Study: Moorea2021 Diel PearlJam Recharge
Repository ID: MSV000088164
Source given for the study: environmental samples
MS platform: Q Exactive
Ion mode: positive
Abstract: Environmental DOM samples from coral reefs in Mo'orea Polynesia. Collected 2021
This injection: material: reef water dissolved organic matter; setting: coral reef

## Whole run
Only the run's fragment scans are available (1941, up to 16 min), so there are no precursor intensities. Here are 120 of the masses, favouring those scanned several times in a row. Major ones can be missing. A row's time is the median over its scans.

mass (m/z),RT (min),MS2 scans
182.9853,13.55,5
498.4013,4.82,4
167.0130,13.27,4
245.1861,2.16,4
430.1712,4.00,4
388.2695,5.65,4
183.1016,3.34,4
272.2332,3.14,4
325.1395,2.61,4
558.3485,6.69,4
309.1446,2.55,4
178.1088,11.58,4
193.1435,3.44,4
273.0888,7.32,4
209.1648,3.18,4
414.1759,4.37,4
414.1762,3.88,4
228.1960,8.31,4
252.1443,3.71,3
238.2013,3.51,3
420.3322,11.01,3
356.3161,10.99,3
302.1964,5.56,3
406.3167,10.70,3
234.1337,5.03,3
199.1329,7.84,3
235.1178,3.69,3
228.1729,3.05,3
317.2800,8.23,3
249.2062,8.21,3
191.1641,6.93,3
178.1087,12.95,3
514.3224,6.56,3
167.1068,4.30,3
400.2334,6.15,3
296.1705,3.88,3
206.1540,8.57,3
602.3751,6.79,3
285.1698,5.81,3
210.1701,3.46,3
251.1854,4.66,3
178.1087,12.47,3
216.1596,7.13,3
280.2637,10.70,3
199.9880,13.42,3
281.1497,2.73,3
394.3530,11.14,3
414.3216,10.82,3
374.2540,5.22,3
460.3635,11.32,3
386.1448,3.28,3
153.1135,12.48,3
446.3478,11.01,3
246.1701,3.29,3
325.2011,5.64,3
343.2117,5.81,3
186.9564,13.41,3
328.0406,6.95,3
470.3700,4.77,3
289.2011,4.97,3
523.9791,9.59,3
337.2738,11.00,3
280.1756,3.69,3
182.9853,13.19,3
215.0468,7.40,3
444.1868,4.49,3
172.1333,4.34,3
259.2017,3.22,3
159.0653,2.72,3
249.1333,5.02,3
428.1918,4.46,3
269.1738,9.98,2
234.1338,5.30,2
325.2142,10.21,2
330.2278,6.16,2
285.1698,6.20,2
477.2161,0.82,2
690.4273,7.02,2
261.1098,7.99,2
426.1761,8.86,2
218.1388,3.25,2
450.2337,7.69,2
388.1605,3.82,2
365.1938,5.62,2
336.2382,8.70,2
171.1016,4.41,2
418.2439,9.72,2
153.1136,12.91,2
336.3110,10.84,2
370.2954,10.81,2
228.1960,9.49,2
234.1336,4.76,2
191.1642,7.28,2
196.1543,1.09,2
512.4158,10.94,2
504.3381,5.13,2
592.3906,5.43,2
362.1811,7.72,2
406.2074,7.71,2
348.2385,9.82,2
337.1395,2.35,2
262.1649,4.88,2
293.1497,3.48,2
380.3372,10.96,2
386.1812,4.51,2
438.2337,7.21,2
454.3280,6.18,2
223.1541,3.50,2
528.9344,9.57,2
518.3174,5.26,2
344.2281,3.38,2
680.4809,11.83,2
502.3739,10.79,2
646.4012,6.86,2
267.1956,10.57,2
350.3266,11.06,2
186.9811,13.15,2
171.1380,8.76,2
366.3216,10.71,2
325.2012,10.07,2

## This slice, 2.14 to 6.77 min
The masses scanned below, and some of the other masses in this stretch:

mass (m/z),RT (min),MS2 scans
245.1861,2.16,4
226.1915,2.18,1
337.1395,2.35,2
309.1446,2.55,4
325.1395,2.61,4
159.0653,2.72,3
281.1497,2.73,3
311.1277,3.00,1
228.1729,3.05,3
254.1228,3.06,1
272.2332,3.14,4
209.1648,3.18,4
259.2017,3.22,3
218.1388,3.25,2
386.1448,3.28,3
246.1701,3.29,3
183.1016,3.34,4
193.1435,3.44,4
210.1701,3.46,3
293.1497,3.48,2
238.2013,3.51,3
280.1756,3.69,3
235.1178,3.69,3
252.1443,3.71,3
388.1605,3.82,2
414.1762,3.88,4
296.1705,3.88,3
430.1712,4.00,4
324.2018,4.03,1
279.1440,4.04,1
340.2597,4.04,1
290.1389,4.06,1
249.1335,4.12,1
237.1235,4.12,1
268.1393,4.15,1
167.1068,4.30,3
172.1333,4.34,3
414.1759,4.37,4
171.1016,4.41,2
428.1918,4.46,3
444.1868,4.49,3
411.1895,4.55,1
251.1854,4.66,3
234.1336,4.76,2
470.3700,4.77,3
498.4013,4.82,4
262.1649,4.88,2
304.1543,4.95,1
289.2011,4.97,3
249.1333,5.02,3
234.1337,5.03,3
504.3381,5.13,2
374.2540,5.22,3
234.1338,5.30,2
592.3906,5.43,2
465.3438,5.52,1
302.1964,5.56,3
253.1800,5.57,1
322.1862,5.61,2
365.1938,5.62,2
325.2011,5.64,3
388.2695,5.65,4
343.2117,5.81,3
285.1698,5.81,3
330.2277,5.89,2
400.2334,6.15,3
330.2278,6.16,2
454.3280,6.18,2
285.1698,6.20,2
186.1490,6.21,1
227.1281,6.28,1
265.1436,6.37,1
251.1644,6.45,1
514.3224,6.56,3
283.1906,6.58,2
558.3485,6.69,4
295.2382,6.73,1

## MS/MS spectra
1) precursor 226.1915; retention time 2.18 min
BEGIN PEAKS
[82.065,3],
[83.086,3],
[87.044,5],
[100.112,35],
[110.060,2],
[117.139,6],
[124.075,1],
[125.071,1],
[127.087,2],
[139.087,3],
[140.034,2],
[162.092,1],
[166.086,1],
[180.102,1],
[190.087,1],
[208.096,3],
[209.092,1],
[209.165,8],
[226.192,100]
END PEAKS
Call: Ion C12H24N3O+, likely [M+H]+ of C12H23N3O; structure open. Estimated probability 0.88.
Fragment ions:
226.192 C12H24N3O+ (precursor)
209.165 C12H21N2O+ loss of NH3
139.087 C7H11N2O+ loss of C5H13N
127.087 C6H11N2O+ loss of C6H13N
117.139 C6H17N2+
110.060 C6H8NO+
100.112 C6H14N+
83.086 C6H11+
82.065 C5H8N+

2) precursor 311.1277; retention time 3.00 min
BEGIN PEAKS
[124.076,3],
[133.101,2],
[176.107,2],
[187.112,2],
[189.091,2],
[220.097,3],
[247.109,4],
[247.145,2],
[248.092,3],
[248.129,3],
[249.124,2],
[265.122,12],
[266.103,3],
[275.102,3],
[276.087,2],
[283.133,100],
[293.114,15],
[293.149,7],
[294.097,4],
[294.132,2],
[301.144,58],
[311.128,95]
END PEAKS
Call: The ion is C19H19O4+. Estimated probability 0.98.
Fragment ions:
311.128 C19H19O4+ (precursor)
283.133 C18H19O3+ loss of CO
265.122 C18H17O2+ loss of CH2O2

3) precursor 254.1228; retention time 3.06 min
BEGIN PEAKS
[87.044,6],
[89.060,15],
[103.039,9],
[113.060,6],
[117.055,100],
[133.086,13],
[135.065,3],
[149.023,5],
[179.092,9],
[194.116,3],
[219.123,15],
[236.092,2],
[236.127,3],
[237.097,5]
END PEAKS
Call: Ion C9H20NO7+, likely [M+NH4]+ of C9H16O7; structure open. Estimated probability 0.96. Likely class: Carboxylic acids and derivatives.
Fragment ions:
237.097 C9H17O7+ loss of NH3
179.092 C7H15O5+ loss of C2H5NO2
133.086 C6H13O3+
117.055 C5H9O3+
113.060 C6H9O2+
103.039 C4H7O3+
89.060 C4H9O2+
87.044 C4H7O2+

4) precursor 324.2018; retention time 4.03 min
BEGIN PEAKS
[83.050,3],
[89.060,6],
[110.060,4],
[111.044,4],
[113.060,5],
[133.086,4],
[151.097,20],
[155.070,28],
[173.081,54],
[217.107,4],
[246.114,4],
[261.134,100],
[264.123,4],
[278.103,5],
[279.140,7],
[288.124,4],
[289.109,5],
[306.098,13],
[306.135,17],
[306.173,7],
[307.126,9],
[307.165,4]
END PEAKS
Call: [M+NH4]+ of C14H26O7; a weak lead is 6-[2-[2-(2-ethoxyethoxy)ethoxy]ethoxy]-6-oxohexanoic acid, CCOCCOCCOCCOC(=O)CCCCC(=O)O or something close to it. Estimated probability 0.50.
Fragment ions:
261.134 C12H21O6+
173.081 C8H13O4+
155.070 C8H11O3+
151.097 C6H15O4+
113.060 C6H9O2+
89.060 C4H9O2+

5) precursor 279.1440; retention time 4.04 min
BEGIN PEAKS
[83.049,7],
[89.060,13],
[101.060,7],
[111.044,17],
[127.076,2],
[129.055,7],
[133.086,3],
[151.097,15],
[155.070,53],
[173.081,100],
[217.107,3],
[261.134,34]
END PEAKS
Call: [M+H]+ of C12H22O7; a weak lead is O=C(CCCCC(=O)OCCOCCO)OCCO or something close to it. Estimated probability 0.52. Likely class: Fatty Acyls.
Ranked candidates for C12H22O7 [M+H]+:
O=C(CCCCC(=O)OCCOCCO)OCCO: 0.27
6-[2-[2-(2-hydroxyethoxy)ethoxy]ethoxy]-6-oxohexanoic acid, O=C(O)CCCCC(=O)OCCOCCOCCO: 0.03
other: 0.70
Fragment ions:
261.134 C12H21O6+ loss of H2O
173.081 C8H13O4+
151.097 C6H15O4+
129.055 C6H9O3+
111.044 C6H7O2+
101.060 C5H9O2+
89.060 C4H9O2+
83.049 C5H7O+

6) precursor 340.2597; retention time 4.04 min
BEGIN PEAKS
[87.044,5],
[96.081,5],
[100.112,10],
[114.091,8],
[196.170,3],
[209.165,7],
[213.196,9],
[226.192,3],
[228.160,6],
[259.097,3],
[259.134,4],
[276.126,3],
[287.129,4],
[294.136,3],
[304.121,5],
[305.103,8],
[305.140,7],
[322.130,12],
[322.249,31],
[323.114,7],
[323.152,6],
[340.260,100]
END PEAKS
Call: Tentative composition C18H34N3O3+. Estimated probability 0.53.
Fragment ions:
340.260 C18H34N3O3+ (precursor)
322.249 C18H32N3O2+ loss of H2O
228.160 C12H22NO3+
226.192 C12H24N3O+
213.196 C12H25N2O+
209.165 C12H21N2O+
196.170 C12H22NO+
114.091 C6H12NO+
100.112 C6H14N+
96.081 C6H10N+
87.044 C4H7O2+

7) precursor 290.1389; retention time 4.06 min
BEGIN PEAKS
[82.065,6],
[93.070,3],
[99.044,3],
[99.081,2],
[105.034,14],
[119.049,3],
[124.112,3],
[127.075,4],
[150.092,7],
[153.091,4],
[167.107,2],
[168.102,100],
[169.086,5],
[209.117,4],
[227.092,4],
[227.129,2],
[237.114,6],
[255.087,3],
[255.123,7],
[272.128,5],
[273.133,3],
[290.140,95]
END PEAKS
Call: Ion C16H20NO4+, likely [M+H]+ of C16H19NO4; structure open. Estimated probability 0.98.
Ranked candidates for C16H19NO4 [M+H]+:
Benzoylecgonine, CN1C2CCC1C(C(=O)O)C(OC(=O)c1ccccc1)C2: 0.23
other: 0.77
Fragment ions:
290.140 C16H20NO4+ (precursor)
272.128 C16H18NO3+ loss of H2O
169.086 C9H13O3+
168.102 C9H14NO2+
150.092 C9H12NO+
105.034 C7H5O+
82.065 C5H8N+

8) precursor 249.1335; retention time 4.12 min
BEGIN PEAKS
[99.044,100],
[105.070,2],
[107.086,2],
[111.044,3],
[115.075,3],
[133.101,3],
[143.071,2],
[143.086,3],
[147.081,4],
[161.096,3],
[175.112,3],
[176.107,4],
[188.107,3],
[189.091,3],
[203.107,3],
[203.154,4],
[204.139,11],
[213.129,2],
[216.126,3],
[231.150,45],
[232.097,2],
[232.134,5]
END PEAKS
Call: Ion C11H21O6+, likely [M+H]+ of C11H20O6; structure open. Estimated probability 0.89.
Ranked candidates for C11H20O6 [M+H]+:
2-[2-[2-(2-hydroxyethoxy)ethoxy]ethoxy]ethyl prop-2-enoate, C=CC(=O)OCCOCCOCCOCCO: 0.13
other: 0.87
Fragment ions:
99.044 C5H7O2+

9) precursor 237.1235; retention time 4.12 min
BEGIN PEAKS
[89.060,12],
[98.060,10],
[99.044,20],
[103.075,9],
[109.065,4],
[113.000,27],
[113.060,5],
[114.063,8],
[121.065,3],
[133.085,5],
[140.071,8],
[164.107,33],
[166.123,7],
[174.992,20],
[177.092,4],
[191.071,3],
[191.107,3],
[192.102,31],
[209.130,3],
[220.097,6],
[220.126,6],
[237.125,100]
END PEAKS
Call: Tentative composition C12H17N2O3+. This spectrum alone may not be enough to confirm it. Estimated probability 0.76.
Fragment ions:
237.125 C12H17N2O3+ (precursor)
220.097 C12H14NO3+ loss of NH3
192.102 C11H14NO2+ loss of CH3NO
191.071 C11H11O3+ loss of CH6N2
177.092 C11H13O2+ loss of CH4N2O
166.123 C10H16NO+ loss of C2HNO2
164.107 C10H14NO+ loss of C2H3NO2
140.071 C7H10NO2+ loss of C5H7NO
121.065 C8H9O+
113.060 C6H9O2+
109.065 C7H9O+
103.075 C5H11O2+
99.044 C5H7O2+
98.060 C5H8NO+

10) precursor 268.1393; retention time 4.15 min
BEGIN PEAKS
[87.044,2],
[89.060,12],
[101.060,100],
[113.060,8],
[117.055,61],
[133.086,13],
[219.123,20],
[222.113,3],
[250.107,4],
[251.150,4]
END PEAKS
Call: Ion C10H22NO7+, likely [M+NH4]+ of C10H18O7; structure open. Estimated probability 0.94.
Fragment ions:
133.086 C6H13O3+
117.055 C5H9O3+
113.060 C6H9O2+
101.060 C5H9O2+
89.060 C4H9O2+

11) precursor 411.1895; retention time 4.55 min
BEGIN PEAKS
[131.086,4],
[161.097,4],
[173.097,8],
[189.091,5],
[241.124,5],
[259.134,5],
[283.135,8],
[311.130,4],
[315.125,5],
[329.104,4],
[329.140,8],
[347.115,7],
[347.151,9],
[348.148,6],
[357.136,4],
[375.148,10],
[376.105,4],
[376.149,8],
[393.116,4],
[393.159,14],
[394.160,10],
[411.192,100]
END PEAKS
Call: Formula: undetermined. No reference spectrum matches.

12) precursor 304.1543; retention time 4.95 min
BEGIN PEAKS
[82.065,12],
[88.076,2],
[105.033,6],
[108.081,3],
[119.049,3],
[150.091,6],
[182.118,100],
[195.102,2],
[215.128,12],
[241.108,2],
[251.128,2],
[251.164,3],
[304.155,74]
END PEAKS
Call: Level 3: C17H21NO4 | [M+H]+ | Cocaine or isomer | C(=O)(OC1CC2CCC(C1C(=O)OC)N2C)c1ccccc1.
Fragment ions:
304.155 C17H22NO4+ (precursor)
182.118 C10H16NO2+
150.091 C9H12NO+
119.049 C8H7O+
108.081 C7H10N+
105.033 C7H5O+
82.065 C5H8N+

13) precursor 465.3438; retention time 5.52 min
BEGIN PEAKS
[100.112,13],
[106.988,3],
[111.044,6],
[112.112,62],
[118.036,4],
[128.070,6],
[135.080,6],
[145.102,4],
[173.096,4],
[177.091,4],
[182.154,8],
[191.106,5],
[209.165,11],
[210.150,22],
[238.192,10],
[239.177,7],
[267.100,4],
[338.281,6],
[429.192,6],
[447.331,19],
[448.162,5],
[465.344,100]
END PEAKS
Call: The ion is C25H45N4O4+. Estimated probability 0.97.
Fragment ions:
465.344 C25H45N4O4+ (precursor)
338.281 C19H36N3O2+
238.192 C13H24N3O+
210.150 C12H20NO2+
209.165 C12H21N2O+
182.154 C11H20NO+
177.091 C11H13O2+
173.096 C12H13O+
145.102 C11H13+
135.080 C9H11O+
128.070 C6H10NO2+
112.112 C7H14N+
111.044 C6H7O2+
100.112 C6H14N+

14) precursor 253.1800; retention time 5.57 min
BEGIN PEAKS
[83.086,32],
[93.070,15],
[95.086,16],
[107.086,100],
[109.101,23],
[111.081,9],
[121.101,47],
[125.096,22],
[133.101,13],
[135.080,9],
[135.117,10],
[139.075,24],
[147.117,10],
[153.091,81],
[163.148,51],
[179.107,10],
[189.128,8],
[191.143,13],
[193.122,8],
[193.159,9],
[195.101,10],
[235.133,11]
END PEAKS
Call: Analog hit: 2-(6-hydroxy-6-methyloctyl)-2H-furan-5-one | CCC(C)(O)CCCCCC1C=CC(=O)O1 | [M+H-H2O]+ | delta +44.0262 | +C2H4O. 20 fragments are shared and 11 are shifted. That gives C15H25O3+. The scaffold is a hypothesis.
Fragment ions:
193.159 C13H21O+ loss of C2H4O2
193.122 C12H17O2+ loss of C3H8O
191.143 C13H19O+ loss of C2H6O2
189.128 C13H17O+
179.107 C11H15O2+ loss of C4H10O
163.148 C12H19+ loss of C3H6O3
153.091 C9H13O2+
147.117 C11H15+
139.075 C8H11O2+
135.117 C10H15+
135.080 C9H11O+
133.101 C10H13+
125.096 C8H13O+
121.101 C9H13+
111.081 C7H11O+
109.101 C8H13+
107.086 C8H11+
95.086 C7H11+
93.070 C7H9+
83.086 C6H11+

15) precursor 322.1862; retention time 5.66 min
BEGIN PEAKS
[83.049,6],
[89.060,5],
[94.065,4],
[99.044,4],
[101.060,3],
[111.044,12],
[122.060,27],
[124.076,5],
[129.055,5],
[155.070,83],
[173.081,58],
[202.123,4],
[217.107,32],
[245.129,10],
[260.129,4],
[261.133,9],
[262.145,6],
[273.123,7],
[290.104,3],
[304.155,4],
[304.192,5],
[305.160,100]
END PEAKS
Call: The ion is C14H28NO7+. Estimated probability 1.00.
Fragment ions:
305.160 C14H25O7+ loss of NH3
261.133 C12H21O6+ loss of C2H7NO
217.107 C10H17O5+
202.123 C13H16NO+
173.081 C8H13O4+
155.070 C8H11O3+
129.055 C6H9O3+
111.044 C6H7O2+
89.060 C4H9O2+
83.049 C5H7O+

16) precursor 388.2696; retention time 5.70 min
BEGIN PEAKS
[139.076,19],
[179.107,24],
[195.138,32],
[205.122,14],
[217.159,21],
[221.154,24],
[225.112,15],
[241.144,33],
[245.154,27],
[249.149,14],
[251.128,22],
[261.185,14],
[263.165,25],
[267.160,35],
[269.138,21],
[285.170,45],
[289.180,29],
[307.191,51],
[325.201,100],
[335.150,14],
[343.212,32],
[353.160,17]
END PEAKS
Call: Tentative composition C20H38NO6+. Estimated probability 0.76.
Fragment ions:
343.212 C18H31O6+ loss of C2H7N
325.201 C18H29O5+
307.191 C18H27O4+
289.180 C18H25O3+
285.170 C15H25O5+
261.185 C17H25O2+
241.144 C13H21O4+
205.122 C13H17O2+
195.138 C12H19O2+
179.107 C11H15O2+
139.076 C8H11O2+

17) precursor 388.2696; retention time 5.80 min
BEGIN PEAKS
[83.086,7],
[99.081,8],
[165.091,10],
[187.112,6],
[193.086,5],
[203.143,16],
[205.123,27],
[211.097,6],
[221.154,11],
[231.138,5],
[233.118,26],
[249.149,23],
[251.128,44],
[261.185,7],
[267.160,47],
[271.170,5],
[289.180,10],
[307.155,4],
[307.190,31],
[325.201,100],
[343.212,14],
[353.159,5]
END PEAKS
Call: Tentative composition C20H38NO6+. Estimated probability 0.52.
Fragment ions:
343.212 C18H31O6+ loss of C2H7N
325.201 C18H29O5+
307.190 C18H27O4+
289.180 C18H25O3+
271.170 C18H23O2+
261.185 C17H25O2+
211.097 C11H15O4+
205.123 C13H17O2+
203.143 C14H19O+
193.086 C11H13O3+
187.112 C13H15O+
165.091 C10H13O2+
99.081 C6H11O+
83.086 C6H11+

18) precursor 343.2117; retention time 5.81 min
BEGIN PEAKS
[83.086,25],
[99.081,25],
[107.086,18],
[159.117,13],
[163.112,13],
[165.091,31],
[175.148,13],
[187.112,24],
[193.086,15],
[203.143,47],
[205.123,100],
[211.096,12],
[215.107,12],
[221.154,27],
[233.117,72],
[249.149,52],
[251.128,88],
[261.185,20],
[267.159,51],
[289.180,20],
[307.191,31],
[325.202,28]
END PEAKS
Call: Tentative composition C18H31O6+. Estimated probability 0.81.
Fragment ions:
325.202 C18H29O5+ loss of H2O
307.191 C18H27O4+ loss of 2 H2O
289.180 C18H25O3+ loss of 3 H2O
267.159 C15H23O4+ loss of C3H8O2
261.185 C17H25O2+
249.149 C15H21O3+
221.154 C14H21O2+
211.096 C11H15O4+
187.112 C13H15O+
175.148 C13H19+
165.091 C10H13O2+
163.112 C11H15O+
159.117 C12H15+
107.086 C8H11+
99.081 C6H11O+
83.086 C6H11+

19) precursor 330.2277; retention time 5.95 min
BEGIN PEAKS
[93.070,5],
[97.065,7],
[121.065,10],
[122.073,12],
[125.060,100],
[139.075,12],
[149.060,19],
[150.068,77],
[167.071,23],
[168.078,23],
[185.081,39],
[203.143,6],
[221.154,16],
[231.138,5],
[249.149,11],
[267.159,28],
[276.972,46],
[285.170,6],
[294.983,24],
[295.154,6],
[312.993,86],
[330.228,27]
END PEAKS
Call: Ion C17H32NO5+, likely [M+NH4]+ of C17H28O5; structure open. A better scan would help confirm this. Estimated probability 0.88.
Fragment ions:
330.228 C17H32NO5+ (precursor)
285.170 C15H25O5+ loss of C2H7N
267.159 C15H23O4+
249.149 C15H21O3+
231.138 C15H19O2+
221.154 C14H21O2+
203.143 C14H19O+
185.081 C9H13O4+
168.078 C9H12O3+•
167.071 C9H11O3+
150.068 C9H10O2+•
149.060 C9H9O2+
139.075 C8H11O2+
125.060 C7H9O2+
122.073 C8H10O+•
121.065 C8H9O+
97.065 C6H9O+
93.070 C7H9+

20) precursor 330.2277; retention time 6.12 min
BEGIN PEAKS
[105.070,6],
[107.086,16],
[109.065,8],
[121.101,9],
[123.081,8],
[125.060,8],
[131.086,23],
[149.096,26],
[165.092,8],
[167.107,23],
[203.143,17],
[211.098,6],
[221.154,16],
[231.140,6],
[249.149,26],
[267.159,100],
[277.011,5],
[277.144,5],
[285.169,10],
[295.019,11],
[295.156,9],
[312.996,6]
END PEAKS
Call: Ion C17H32NO5+, likely [M+NH4]+ of C17H28O5; structure open. Estimated probability 0.78.
Fragment ions:
285.169 C15H25O5+ loss of C2H7N
267.159 C15H23O4+
249.149 C15H21O3+
221.154 C14H21O2+
203.143 C14H19O+
167.107 C10H15O2+
165.092 C10H13O2+
149.096 C10H13O+
131.086 C10H11+
125.060 C7H9O2+
123.081 C8H11O+
121.101 C9H13+
109.065 C7H9O+
107.086 C8H11+
105.070 C8H9+

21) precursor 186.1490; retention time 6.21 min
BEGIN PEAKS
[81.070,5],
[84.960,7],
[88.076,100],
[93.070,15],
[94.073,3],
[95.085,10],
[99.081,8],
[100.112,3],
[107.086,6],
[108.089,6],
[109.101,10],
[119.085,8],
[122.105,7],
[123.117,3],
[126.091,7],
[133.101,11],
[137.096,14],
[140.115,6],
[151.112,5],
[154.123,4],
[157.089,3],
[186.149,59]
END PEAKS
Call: Ion C10H20NO2+, likely [M+H]+ of C10H19NO2; structure open. Estimated probability 0.74.
Ranked candidates for C10H19NO2 [M+H]+:
1-morpholin-4-ylhexan-1-one, CCCCCC(=O)N1CCOCC1: 0.25
other: 0.75
Fragment ions:
186.149 C10H20NO2+ (precursor)
154.123 C9H16NO+ loss of CH4O
151.112 C10H15O+ loss of H2O + NH3
137.096 C9H13O+
133.101 C10H13+ loss of 2 H2O + NH3
126.091 C7H12NO+ loss of C3H8O
119.085 C9H11+
109.101 C8H13+ loss of C2H7NO2
107.086 C8H11+
99.081 C6H11O+ loss of C4H9NO
95.085 C7H11+ loss of C3H9NO2
93.070 C7H9+
88.076 C4H10NO+ loss of C6H10O
81.070 C6H9+

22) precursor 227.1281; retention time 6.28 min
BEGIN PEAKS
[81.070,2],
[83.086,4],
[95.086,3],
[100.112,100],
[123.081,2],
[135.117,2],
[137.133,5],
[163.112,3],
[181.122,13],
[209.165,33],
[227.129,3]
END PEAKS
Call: Ion C12H19O4+, likely [M+H]+ of C12H18O4; structure open. Much of the strong signal is not assigned to this ion.

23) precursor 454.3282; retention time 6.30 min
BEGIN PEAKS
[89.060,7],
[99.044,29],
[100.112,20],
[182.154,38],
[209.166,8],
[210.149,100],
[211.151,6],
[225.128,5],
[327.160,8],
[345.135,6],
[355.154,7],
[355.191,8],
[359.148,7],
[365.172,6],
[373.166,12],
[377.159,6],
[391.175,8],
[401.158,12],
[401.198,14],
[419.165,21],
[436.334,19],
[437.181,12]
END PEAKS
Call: Fragments with one fitting formula: 100.112 C6H14N+, 99.044 C5H7O2+, 89.060 C4H9O2+. Candidate ion formulas, none certain: C24H44N3O5+, score 0.13. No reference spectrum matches.

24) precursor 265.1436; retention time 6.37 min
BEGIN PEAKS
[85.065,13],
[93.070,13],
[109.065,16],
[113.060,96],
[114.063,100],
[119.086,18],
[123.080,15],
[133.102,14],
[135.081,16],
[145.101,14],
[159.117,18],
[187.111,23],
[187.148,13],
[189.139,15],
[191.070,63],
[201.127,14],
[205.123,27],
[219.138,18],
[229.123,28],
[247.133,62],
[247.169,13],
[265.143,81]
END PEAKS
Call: The ion is C15H21O4+. Estimated probability 1.00.
Fragment ions:
265.143 C15H21O4+ (precursor)
247.133 C15H19O3+ loss of H2O
229.123 C15H17O2+ loss of 2 H2O
219.138 C14H19O2+ loss of CH2O2
205.123 C13H17O2+ loss of C2H4O2
201.127 C14H17O+ loss of CH2O2 + H2O
191.070 C11H11O3+ loss of C4H10O
187.148 C14H19+ loss of CH2O4
187.111 C13H15O+ loss of C2H6O3
159.117 C12H15+
145.101 C11H13+
135.081 C9H11O+
133.102 C10H13+
123.080 C8H11O+
119.086 C9H11+
113.060 C6H9O2+
109.065 C7H9O+
93.070 C7H9+
85.065 C5H9O+

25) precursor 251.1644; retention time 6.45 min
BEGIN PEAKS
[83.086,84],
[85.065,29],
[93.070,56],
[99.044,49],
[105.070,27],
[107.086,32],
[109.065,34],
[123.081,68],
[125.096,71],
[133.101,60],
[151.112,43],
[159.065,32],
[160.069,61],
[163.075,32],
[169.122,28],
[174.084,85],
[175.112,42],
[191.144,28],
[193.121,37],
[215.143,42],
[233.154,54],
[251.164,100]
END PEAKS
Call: Ion C15H23O3+, likely [M+H]+ of C15H22O3; structure open. Estimated probability 0.83.
Fragment ions:
251.164 C15H23O3+ (precursor)
233.154 C15H21O2+ loss of H2O
215.143 C15H19O+ loss of 2 H2O
191.144 C13H19O+ loss of C2H4O2
175.112 C12H15O+ loss of C3H8O2
169.122 C10H17O2+ loss of C5H6O
163.075 C10H11O2+ loss of C5H12O
151.112 C10H15O+
133.101 C10H13+
125.096 C8H13O+
123.081 C8H11O+
109.065 C7H9O+
107.086 C8H11+
105.070 C8H9+
99.044 C5H7O2+
93.070 C7H9+
85.065 C5H9O+
83.086 C6H11+

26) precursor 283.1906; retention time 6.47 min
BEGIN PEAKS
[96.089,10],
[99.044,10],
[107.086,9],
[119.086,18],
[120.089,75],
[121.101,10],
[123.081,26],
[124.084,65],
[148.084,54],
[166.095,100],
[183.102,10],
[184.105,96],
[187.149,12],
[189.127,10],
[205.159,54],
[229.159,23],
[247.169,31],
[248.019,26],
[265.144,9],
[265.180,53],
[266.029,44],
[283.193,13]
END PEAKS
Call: Ion C16H27O4+, likely [M+H]+ of C16H26O4; structure open. Much of the strong signal is not assigned to this ion.

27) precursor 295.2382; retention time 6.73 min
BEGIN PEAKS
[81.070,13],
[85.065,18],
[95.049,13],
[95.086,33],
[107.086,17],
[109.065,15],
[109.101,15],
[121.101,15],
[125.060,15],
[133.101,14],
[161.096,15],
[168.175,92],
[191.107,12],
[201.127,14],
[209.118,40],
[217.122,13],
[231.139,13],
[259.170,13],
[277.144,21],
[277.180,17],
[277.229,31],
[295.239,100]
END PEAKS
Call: Tentative composition C17H31N2O2+. A better scan would help confirm this. Estimated probability 0.67.
Fragment ions:
295.239 C17H31N2O2+ (precursor)
277.229 C17H29N2O+ loss of H2O
168.175 C11H22N+
161.096 C11H13O+
133.101 C10H13+
125.060 C7H9O2+
121.101 C9H13+
109.101 C8H13+
109.065 C7H9O+
107.086 C8H11+
95.086 C7H11+
95.049 C6H7O+
85.065 C5H9O+
81.070 C6H9+

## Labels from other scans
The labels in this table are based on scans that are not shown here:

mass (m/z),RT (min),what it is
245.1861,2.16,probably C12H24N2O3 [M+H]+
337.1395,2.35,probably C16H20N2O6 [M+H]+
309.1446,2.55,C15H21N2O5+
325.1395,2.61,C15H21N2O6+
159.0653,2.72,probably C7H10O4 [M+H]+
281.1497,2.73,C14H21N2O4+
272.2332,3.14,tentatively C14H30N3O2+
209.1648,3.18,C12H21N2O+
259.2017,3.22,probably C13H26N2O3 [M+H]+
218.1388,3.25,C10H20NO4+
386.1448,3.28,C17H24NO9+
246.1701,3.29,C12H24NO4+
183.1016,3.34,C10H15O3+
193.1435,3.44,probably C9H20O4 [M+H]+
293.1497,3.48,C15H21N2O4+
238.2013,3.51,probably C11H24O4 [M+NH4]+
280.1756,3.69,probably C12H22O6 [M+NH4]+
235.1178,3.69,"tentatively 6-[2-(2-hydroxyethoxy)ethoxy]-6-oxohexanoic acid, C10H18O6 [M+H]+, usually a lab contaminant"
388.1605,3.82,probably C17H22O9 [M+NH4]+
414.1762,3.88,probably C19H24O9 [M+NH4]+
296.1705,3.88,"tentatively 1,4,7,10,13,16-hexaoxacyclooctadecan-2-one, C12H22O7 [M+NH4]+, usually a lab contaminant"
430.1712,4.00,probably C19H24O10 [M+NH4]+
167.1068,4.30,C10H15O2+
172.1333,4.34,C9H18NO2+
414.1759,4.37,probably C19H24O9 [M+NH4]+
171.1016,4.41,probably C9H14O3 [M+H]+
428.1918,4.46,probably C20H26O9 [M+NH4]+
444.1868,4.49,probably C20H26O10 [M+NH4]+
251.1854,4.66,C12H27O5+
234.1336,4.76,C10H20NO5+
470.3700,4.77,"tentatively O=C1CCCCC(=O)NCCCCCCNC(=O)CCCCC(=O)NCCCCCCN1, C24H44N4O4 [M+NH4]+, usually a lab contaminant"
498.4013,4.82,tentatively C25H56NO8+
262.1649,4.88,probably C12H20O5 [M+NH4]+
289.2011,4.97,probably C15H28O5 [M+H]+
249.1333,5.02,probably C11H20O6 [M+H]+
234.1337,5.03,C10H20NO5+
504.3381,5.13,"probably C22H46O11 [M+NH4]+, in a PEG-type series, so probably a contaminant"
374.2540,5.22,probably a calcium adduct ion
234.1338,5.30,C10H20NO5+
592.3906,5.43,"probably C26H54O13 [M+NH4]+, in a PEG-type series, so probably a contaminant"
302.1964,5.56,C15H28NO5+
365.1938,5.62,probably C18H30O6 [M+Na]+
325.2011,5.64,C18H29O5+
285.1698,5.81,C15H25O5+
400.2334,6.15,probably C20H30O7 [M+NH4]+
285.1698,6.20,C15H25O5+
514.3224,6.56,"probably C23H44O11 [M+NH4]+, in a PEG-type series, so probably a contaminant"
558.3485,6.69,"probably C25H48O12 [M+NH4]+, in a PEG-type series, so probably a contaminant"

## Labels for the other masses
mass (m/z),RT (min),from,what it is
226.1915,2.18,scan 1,probably C12H23N3O [M+H]+
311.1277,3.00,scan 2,C19H19O4+
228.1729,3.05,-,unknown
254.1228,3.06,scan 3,probably C9H16O7 [M+NH4]+
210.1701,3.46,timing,probably [M+NH4]+ of the molecule that gives 193.1435 (C9H20O4)
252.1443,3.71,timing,"probably [M+NH4]+ of the molecule that gives 235.1178 (C10H18O6), usually a lab contaminant"
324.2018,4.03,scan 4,"tentatively 6-[2-[2-(2-ethoxyethoxy)ethoxy]ethoxy]-6-oxohexanoic acid or an isomer, C14H26O7 [M+NH4]+, usually a lab contaminant"
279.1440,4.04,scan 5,"tentatively O=C(CCCCC(=O)OCCOCCO)OCCO or an isomer, C12H22O7 [M+H]+, usually a lab contaminant"
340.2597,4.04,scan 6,tentatively C18H34N3O3+
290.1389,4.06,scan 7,probably C16H19NO4 [M+H]+
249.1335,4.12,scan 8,probably C11H20O6 [M+H]+
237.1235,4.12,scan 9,tentatively C12H17N2O3+
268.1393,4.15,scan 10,probably C10H18O7 [M+NH4]+
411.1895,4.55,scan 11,unknown
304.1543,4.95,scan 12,"tentatively Cocaine or an isomer, C17H21NO4 [M+H]+"
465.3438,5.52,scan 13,C25H45N4O4+
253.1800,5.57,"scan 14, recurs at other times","C15H25O3+ (perhaps background, or a peak's tail)"
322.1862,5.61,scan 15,C14H28NO7+
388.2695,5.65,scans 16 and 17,tentatively C20H38NO6+
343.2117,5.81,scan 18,tentatively C18H31O6+
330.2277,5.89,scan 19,probably C17H28O5 [M+NH4]+
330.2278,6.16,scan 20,probably C17H28O5 [M+NH4]+
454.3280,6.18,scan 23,unknown
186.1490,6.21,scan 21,probably C10H19NO2 [M+H]+
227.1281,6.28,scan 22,probably C12H18O4 [M+H]+ (the spectrum may be mixed)
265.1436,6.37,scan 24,C15H21O4+
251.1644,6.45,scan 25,probably C15H22O3 [M+H]+
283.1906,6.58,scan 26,probably C16H26O4 [M+H]+ (the spectrum may be mixed)
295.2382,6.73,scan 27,tentatively C17H31N2O2+

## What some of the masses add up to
- At 3.44 min, 2 masses probably come from one molecule, C9H20O4: 193.1435 [M+H]+ and 210.1701 [M+NH4]+.
- At 3.69 min, 2 masses probably come from one molecule, tentatively 6-[2-(2-hydroxyethoxy)ethoxy]-6-oxohexanoic acid (C10H18O6), usually a lab contaminant: 235.1178 [M+H]+ and 252.1443 [M+NH4]+.